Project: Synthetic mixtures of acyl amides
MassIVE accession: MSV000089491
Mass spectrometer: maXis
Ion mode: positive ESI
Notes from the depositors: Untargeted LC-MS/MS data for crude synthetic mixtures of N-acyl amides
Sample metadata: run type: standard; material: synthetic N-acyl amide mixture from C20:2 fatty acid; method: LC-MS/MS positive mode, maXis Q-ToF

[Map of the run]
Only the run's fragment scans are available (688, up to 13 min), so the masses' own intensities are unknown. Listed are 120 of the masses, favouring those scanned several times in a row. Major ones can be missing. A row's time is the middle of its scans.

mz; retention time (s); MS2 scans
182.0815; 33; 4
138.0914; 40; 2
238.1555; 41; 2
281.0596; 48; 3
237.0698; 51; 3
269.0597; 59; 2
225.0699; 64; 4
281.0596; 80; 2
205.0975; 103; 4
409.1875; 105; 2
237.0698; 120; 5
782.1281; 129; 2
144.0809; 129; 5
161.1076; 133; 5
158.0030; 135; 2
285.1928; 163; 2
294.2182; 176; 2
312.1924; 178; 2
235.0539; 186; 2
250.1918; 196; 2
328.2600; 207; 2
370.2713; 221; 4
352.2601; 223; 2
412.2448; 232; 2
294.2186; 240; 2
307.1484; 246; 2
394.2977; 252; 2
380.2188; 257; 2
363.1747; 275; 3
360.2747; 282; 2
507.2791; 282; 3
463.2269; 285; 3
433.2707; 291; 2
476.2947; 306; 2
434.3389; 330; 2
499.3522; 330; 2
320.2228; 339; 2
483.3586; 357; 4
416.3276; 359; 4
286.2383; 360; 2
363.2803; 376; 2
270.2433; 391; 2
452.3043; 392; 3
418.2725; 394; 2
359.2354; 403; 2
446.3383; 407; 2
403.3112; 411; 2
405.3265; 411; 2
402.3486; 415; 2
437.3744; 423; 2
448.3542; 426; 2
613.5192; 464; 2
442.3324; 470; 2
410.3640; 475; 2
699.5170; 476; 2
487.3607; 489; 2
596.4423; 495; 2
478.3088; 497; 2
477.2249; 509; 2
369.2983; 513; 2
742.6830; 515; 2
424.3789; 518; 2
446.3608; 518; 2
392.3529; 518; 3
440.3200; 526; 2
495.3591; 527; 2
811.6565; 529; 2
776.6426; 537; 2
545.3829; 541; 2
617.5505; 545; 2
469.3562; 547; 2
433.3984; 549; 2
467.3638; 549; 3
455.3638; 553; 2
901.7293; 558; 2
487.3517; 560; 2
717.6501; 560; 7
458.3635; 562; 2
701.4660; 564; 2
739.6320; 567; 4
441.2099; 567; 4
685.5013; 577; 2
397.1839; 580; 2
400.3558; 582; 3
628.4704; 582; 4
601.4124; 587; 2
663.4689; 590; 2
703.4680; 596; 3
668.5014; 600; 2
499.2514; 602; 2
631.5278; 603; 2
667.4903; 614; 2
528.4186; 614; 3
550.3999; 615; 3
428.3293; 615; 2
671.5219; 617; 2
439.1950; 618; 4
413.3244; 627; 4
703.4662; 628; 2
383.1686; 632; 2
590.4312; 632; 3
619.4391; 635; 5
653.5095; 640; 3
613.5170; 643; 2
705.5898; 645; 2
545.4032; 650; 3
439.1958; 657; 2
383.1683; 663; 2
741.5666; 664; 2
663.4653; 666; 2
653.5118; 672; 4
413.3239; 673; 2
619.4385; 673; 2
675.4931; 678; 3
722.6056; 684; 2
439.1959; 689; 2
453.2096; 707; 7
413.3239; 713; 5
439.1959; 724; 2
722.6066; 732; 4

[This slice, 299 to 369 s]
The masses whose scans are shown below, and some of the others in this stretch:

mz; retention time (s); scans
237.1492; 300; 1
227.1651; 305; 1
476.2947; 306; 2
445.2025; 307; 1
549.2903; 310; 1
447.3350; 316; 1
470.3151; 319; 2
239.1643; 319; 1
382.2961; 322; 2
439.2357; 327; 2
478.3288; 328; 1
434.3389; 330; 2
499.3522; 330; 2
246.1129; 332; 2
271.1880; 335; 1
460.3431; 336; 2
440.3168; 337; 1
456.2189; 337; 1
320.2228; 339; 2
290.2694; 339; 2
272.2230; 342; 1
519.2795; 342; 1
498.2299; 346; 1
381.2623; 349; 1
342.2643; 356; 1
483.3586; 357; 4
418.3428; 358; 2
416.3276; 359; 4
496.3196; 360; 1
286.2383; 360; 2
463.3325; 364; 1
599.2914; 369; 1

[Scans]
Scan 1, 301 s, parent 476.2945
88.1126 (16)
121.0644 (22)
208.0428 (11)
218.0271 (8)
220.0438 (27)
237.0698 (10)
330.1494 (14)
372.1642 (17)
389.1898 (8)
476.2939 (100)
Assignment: Fragments with one fitting formula: 121.0644 C8H9O+, 88.1126 C5H14N+. Formula: undetermined. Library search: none.

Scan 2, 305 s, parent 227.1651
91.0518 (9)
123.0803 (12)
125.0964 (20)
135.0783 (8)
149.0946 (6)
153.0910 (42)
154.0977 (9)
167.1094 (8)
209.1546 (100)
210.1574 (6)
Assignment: Likely formula C13H22O3 ([M+H]+, ion C13H23O3+).
Assigned peaks: m/z 209.1546 C13H21O2+ (loss of H2O); m/z 153.0910 C9H13O2+ (loss of C4H10O); m/z 125.0964 C8H13O+ (loss of C5H10O2); m/z 123.0803 C8H11O+ (loss of C5H12O2)

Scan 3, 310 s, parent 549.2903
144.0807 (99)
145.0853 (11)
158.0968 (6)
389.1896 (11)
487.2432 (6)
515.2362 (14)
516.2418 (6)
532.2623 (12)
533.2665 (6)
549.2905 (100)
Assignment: Mass differences fit NH3 to 532.2623. Fragments with one fitting formula: 158.0968 C11H12N+. Candidate ion formulas, none certain: C25H42N4NaO8+ 0.13. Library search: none.

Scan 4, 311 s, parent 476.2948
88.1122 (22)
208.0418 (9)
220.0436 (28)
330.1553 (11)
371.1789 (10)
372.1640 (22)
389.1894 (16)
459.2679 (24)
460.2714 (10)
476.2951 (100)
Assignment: Mass differences fit NH3 to 459.2679. Fragments with one fitting formula: 88.1122 C5H14N+. Formula: undetermined. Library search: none.

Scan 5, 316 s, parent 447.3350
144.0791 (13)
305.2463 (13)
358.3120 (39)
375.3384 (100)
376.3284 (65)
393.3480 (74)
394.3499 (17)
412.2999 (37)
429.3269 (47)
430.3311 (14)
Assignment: Formula: undetermined. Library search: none.

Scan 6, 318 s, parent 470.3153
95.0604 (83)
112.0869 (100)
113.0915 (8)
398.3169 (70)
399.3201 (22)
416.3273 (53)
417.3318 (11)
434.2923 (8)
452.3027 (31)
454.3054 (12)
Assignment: Fragments with one fitting formula: 112.0869 C5H10N3+, 95.0604 C5H7N2+. Candidate ion formulas, none certain: C25H45ClN3O3+ 0.12. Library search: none.

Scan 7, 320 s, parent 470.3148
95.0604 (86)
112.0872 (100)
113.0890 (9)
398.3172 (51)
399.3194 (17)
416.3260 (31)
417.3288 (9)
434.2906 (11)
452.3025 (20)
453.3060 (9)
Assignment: Fragments with one fitting formula: 112.0872 C5H10N3+, 95.0604 C5H7N2+. Formula: undetermined. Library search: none.

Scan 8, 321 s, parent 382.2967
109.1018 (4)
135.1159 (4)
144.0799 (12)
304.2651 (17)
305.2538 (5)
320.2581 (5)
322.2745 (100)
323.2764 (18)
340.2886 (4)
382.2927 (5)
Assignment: Composition C22H40NO4+; not identified further.
Assigned peaks: m/z 382.2927 precursor; m/z 322.2745 C20H36NO2+ (loss of C2H4O2); m/z 320.2581 C20H34NO2+ (loss of C2H6O2); m/z 109.1018 C8H13+

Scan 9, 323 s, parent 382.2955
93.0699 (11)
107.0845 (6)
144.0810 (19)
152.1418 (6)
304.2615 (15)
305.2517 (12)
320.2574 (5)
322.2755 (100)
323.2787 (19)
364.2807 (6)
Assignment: Composition C22H40NO4+; not identified further.

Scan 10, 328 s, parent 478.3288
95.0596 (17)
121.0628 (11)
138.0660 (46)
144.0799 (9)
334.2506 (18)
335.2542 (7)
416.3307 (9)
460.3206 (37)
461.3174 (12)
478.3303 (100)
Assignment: Fragments with one fitting formula: 138.0660 C6H8N3O+. Formula: undetermined. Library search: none.

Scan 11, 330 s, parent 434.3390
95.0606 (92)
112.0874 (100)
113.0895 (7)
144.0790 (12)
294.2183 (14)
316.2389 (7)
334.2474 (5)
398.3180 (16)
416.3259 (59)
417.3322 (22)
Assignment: Likely formula C25H43N3O3 ([M+H]+, ion C25H44N3O3+). Class: Fatty Acyls.
Assigned peaks: m/z 398.3180 C25H40N3O+ (loss of 2 H2O); m/z 316.2389 C19H30N3O+ (loss of C6H14O2); m/z 294.2183 C16H28N3O2+ (loss of C9H16O); m/z 112.0874 C5H10N3+; m/z 95.0606 C5H7N2+

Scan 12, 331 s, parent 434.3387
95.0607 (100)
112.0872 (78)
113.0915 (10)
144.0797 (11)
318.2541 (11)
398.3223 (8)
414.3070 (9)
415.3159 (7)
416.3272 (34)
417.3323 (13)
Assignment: Mass differences fit H2O to 416.3272. Candidate ion formulas, none certain: C25H44N3O3+ 0.90. If right, neutral C25H43N3O3, [M+H]+. Under C25H44N3O3+: assigned ions: 416.3272 C25H42N3O2+, 318.2541 C19H32N3O+, 112.0872 C5H10N3+, 95.0607 C5H7N2+. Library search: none.

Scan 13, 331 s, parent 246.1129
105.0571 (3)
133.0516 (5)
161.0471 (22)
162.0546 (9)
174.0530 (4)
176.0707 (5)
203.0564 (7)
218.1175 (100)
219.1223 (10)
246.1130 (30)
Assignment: Composition C14H16NO3+; not identified further.
Assigned peaks: m/z 246.1130 precursor; m/z 218.1175 C13H16NO2+ (loss of CO); m/z 176.0707 C10H10NO2+ (loss of C4H6O); m/z 162.0546 C9H8NO2+ (loss of C5H8O); m/z 161.0471 C9H7NO2+•

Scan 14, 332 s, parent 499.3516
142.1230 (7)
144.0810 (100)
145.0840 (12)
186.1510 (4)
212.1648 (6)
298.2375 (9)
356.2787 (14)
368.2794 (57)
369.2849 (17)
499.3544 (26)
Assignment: Fragments with one fitting formula: 142.1230 C8H16NO+. Candidate ion formulas, none certain: C23H52N2O7P+ 0.10; C28H48N2NaO4+ 0.09. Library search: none.

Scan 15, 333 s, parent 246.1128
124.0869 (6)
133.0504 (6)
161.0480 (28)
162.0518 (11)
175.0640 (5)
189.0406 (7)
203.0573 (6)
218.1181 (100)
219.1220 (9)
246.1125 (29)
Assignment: Mass differences fit CO to 218.1181. Candidate ion formulas, none certain: C14H16NO3+ 0.78. If right, neutral C14H15NO3, [M+H]+. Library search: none.

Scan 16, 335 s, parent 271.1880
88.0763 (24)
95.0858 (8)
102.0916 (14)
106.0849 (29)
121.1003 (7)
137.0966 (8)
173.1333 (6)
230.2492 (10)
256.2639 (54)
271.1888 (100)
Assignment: Formula: undetermined. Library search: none.

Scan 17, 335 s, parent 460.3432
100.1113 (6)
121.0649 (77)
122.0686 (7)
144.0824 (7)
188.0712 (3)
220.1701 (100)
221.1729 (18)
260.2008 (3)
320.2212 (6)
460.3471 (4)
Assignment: Best ion formula, uncertain: C28H46NO4+.
Assigned peaks: m/z 460.3471 precursor; m/z 320.2212 C19H30NO3+ (loss of C9H16O); m/z 220.1701 C14H22NO+; m/z 121.0649 C8H9O+; m/z 100.1113 C6H14N+

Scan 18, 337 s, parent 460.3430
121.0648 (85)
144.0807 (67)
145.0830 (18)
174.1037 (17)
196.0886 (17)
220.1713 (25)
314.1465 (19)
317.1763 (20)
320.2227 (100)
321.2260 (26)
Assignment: Best ion formula, uncertain: C28H46NO4+.
Assigned peaks: m/z 320.2227 C19H30NO3+ (loss of C9H16O); m/z 196.0886 C14H12O+•; m/z 174.1037 C12H14O+•; m/z 121.0648 C8H9O+

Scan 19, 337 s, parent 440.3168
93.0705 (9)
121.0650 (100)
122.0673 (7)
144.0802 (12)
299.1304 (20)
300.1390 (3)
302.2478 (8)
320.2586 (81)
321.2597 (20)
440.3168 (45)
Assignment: Best ion formula, uncertain: C28H42NO3+.
Assigned peaks: m/z 440.3168 precursor; m/z 320.2586 C20H34NO2+ (loss of C8H8O); m/z 302.2478 C20H32NO+ (loss of C8H10O2); m/z 121.0650 C8H9O+; m/z 93.0705 C7H9+

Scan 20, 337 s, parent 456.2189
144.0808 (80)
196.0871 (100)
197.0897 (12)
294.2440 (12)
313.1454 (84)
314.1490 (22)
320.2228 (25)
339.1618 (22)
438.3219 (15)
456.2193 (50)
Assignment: Formula: undetermined. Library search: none.

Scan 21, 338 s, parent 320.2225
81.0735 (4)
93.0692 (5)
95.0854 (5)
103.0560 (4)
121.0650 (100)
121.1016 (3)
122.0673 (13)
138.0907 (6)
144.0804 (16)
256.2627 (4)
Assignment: Tentatively PABA-C12:0, CCCCCCCCCCCC(=O)Nc1ccc(C(=O)O)cc1 or a related isomer (C19H29NO3, [M+H]+).
Possible structures for C19H29NO3 [M+H]+ (probability): PABA-C12:0, CCCCCCCCCCCC(=O)Nc1ccc(C(=O)O)cc1 (0.07); CC(=O)CCCCCCCCC(=O)NCCc1ccc(O)cc1 (in silico) (0.03); not listed (0.90)
Assigned peaks: m/z 138.0907 C8H12NO+ (loss of C11H18O2); m/z 121.0650 C8H9O+ (loss of C11H21NO2); m/z 95.0854 C7H11+; m/z 93.0692 C7H9+

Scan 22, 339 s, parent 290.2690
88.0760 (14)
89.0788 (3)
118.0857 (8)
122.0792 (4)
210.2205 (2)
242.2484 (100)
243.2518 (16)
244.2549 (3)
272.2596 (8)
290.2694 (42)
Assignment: Likely formula C16H35NO3 ([M+H]+, ion C16H36NO3+). Class: Organonitrogen compounds.
Possible structures for C16H35NO3 [M+H]+ (probability): N,N-bis(2-hydroxyethyl)dodecan-1-amine oxide, CCCCCCCCCCCC[N+]([O-])(CCO)CCO (0.46); not listed (0.54)
Assigned peaks: m/z 290.2694 precursor; m/z 272.2596 C16H34NO2+ (loss of H2O); m/z 242.2484 C15H32NO+ (loss of CH4O2); m/z 118.0857 C5H12NO2+ (loss of C11H24O); m/z 88.0760 C4H10NO+

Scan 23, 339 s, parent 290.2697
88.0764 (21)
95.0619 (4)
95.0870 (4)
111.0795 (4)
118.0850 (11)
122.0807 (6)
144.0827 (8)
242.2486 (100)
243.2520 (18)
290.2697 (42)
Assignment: Best ion formula, uncertain: C16H36NO3+.
Possible structures for C16H36NO3 [M]+ (probability): dodecyl-hydroxy-bis(2-hydroxyethyl)azanium, CCCCCCCCCCCC[N+](O)(CCO)CCO (0.43); not listed (0.57)
Assigned peaks: m/z 290.2697 precursor; m/z 242.2486 C15H32NO+ (loss of CH4O2); m/z 122.0807 C4H12NO3+ (loss of C12H24); m/z 88.0764 C4H10NO+

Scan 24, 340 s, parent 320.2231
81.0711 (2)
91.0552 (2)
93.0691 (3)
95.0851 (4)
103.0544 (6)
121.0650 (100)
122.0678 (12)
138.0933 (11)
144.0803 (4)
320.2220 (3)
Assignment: Precursor ion composition C19H30NO3+; no structure assigned.
Assigned peaks: m/z 320.2220 precursor; m/z 121.0650 C8H9O+ (loss of C11H21NO2); m/z 103.0544 C8H7+

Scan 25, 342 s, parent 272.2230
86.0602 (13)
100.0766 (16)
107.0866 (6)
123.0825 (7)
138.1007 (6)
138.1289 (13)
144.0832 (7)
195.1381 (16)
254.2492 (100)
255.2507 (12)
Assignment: Fragments with one fitting formula: 86.0602 C4H8NO+. Formula: undetermined. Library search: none.

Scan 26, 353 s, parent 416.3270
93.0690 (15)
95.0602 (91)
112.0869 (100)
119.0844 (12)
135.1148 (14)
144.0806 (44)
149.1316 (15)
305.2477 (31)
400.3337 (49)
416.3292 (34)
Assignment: Best ion formula, uncertain: C25H42N3O2+. A better scan would help confirm this.
Assigned peaks: m/z 416.3292 precursor; m/z 305.2477 C20H33O2+ (loss of C5H9N3); m/z 149.1316 C11H17+; m/z 112.0869 C5H10N3+; m/z 95.0602 C5H7N2+; m/z 93.0690 C7H9+

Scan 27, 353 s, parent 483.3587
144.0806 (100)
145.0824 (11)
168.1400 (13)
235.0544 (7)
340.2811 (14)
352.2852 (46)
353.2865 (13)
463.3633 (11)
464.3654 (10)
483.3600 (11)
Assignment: Best ion formula, uncertain: C30H47N2O3+.
Assigned peaks: m/z 483.3600 precursor; m/z 352.2852 C21H38NO3+ (loss of C9H9N)

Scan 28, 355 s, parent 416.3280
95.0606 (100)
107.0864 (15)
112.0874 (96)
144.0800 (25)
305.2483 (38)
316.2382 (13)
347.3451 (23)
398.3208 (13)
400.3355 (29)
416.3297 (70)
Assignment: Likely formula C25H41N3O2 ([M+H]+, ion C25H42N3O2+). A better scan would help confirm this.
Assigned peaks: m/z 416.3297 precursor; m/z 316.2382 C19H30N3O+ (loss of C6H12O); m/z 305.2483 C20H33O2+ (loss of C5H9N3); m/z 112.0874 C5H10N3+; m/z 107.0864 C8H11+; m/z 95.0606 C5H7N2+

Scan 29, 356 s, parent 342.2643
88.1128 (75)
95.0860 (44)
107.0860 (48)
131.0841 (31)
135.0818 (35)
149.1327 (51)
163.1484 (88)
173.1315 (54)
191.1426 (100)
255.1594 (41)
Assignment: Composition C19H36NO4+; not identified further.
Assigned peaks: m/z 255.1594 C14H23O4+ (loss of C5H13N); m/z 163.1484 C12H19+ (loss of C7H17NO4); m/z 149.1327 C11H17+ (loss of C8H19NO4); m/z 107.0860 C8H11+; m/z 95.0860 C7H11+; m/z 88.1128 C5H14N+

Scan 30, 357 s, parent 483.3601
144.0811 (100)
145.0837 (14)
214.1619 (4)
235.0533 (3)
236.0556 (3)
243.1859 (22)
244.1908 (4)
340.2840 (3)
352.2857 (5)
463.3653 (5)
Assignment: Composition C30H47N2O3+; not identified further.
Assigned peaks: m/z 352.2857 C21H38NO3+ (loss of C9H9N); m/z 243.1859 C16H23N2+

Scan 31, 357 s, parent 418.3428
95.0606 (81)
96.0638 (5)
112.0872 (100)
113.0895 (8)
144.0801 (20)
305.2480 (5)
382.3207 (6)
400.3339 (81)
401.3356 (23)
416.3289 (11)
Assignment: Best ion formula, uncertain: C25H44N3O2+.
Assigned peaks: m/z 382.3207 C25H40N3+ (loss of 2 H2O); m/z 305.2480 C20H33O2+ (loss of C5H11N3); m/z 112.0872 C5H10N3+; m/z 95.0606 C5H7N2+

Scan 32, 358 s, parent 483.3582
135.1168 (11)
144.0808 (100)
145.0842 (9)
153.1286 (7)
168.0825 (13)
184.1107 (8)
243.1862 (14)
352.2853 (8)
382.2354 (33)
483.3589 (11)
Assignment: Likely formula C30H46N2O3 ([M+H]+, ion C30H47N2O3+).
Possible structures for C30H46N2O3 [M+H]+ (probability): CCCC=CCCCCC(=O)OC(CCCC)CCCCC(=O)NCCc1c[nH]c2ccccc12 (in silico) (0.08); CCCCC=CCCCC(=O)OC(CCCC)CCCCC(=O)NCCc1c[nH]c2ccccc12 (in silico) (0.06); not listed (0.86)
Assigned peaks: m/z 483.3589 precursor; m/z 352.2853 C21H38NO3+ (loss of C9H9N); m/z 243.1862 C16H23N2+; m/z 135.1168 C10H15+

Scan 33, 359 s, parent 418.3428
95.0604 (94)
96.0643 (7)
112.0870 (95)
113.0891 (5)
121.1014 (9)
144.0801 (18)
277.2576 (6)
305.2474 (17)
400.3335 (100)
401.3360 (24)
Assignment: Best ion formula, uncertain: C25H44N3O2+.
Assigned peaks: m/z 400.3335 C25H42N3O+ (loss of H2O); m/z 305.2474 C20H33O2+ (loss of C5H11N3); m/z 121.1014 C9H13+; m/z 112.0870 C5H10N3+; m/z 95.0604 C5H7N2+

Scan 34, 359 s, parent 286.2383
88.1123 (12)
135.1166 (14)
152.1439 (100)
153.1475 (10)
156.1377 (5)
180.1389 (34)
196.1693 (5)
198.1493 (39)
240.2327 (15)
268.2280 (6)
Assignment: Likely formula C16H31NO3 ([M+H]+, ion C16H32NO3+).
Possible structures for C16H31NO3 [M+H]+ (probability): CCC(C)CNC(=O)CCCCCCCCCC(=O)O (in silico) (0.07); CCCCCNC(=O)CCCCCCCCCC(=O)O (in silico) (0.06); not listed (0.87)
Assigned peaks: m/z 268.2280 C16H30NO2+ (loss of H2O); m/z 240.2327 C15H30NO+ (loss of CH2O2); m/z 198.1493 C11H20NO2+ (loss of C5H12O); m/z 196.1693 C12H22NO+ (loss of C4H10O2); m/z 156.1377 C9H18NO+ (loss of C7H14O2); m/z 152.1439 C10H18N+ (loss of C6H14O3); m/z 135.1166 C10H15+; m/z 88.1123 C5H14N+ (loss of C11H18O3)

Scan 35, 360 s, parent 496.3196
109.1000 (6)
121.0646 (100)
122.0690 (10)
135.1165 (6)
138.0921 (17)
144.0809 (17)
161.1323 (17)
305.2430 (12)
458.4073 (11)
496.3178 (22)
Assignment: Fragments with one fitting formula: 161.1323 C12H17+, 135.1165 C10H15+, 121.0646 C8H9O+. Formula: undetermined. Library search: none.

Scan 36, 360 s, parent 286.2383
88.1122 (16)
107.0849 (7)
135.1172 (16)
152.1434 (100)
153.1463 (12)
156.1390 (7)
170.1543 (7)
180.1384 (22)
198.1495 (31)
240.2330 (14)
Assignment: Likely formula C16H31NO3 ([M+H]+, ion C16H32NO3+).
Possible structures for C16H31NO3 [M+H]+ (probability): CCC(C)CNC(=O)CCCCCCCCCC(=O)O (in silico) (0.07); CCCCCNC(=O)CCCCCCCCCC(=O)O (in silico) (0.06); not listed (0.87)
Assigned peaks: m/z 240.2330 C15H30NO+ (loss of CH2O2); m/z 198.1495 C11H20NO2+ (loss of C5H12O); m/z 170.1543 C10H20NO+ (loss of C6H12O2); m/z 156.1390 C9H18NO+ (loss of C7H14O2); m/z 152.1434 C10H18N+ (loss of C6H14O3); m/z 135.1172 C10H15+; m/z 107.0849 C8H11+; m/z 88.1122 C5H14N+ (loss of C11H18O3)

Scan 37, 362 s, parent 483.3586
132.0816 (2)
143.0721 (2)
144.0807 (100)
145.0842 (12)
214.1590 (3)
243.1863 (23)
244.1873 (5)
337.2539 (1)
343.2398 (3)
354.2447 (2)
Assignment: Composition C30H47N2O3+; not identified further.
Assigned peaks: m/z 243.1863 C16H23N2+

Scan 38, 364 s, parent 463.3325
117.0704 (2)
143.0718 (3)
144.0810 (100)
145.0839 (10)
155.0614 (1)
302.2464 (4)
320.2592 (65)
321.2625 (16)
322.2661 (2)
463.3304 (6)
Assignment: Composition C30H43N2O2+; not identified further.
Assigned peaks: m/z 463.3304 precursor; m/z 320.2592 C20H34NO2+ (loss of C10H9N)

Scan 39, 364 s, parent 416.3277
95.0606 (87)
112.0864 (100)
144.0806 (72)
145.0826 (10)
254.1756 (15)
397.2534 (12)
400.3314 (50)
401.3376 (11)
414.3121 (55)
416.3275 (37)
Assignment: Likely formula C25H41N3O2 ([M+H]+, ion C25H42N3O2+).
Assigned peaks: m/z 416.3275 precursor; m/z 112.0864 C5H10N3+; m/z 95.0606 C5H7N2+

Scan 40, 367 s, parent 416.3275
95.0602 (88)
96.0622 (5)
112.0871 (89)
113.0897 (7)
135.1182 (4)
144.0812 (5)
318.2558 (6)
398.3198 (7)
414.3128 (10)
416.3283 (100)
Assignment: Likely formula C25H41N3O2 ([M+H]+, ion C25H42N3O2+).
Assigned peaks: m/z 416.3283 precursor; m/z 112.0871 C5H10N3+; m/z 95.0602 C5H7N2+

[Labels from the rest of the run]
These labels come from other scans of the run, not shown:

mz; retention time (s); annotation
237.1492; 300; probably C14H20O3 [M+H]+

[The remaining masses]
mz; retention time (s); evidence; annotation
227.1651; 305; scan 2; probably C13H22O3 [M+H]+
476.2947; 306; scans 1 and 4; not assigned
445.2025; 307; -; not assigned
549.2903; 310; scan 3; not assigned
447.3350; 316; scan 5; not assigned
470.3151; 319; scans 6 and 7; not assigned
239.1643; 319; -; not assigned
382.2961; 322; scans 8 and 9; C22H40NO4+
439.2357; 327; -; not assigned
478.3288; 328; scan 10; not assigned
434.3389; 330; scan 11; probably C25H43N3O3 [M+H]+
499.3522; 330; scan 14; not assigned
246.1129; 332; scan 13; C14H16NO3+
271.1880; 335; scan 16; not assigned
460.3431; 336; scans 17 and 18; tentatively C28H46NO4+
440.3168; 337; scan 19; tentatively C28H42NO3+
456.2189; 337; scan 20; not assigned
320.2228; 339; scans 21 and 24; tentatively PABA-C12:0 or an isomer, C19H29NO3 [M+H]+
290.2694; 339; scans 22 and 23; probably C16H35NO3 [M+H]+
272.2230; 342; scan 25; not assigned
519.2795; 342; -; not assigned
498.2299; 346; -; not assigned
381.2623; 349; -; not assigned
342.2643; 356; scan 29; C19H36NO4+
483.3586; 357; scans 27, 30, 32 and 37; probably C30H46N2O3 [M+H]+
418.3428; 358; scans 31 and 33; tentatively C25H44N3O2+
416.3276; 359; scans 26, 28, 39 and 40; probably C25H41N3O2 [M+H]+
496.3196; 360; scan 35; not assigned
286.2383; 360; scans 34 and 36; probably C16H31NO3 [M+H]+
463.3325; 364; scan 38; C30H43N2O2+
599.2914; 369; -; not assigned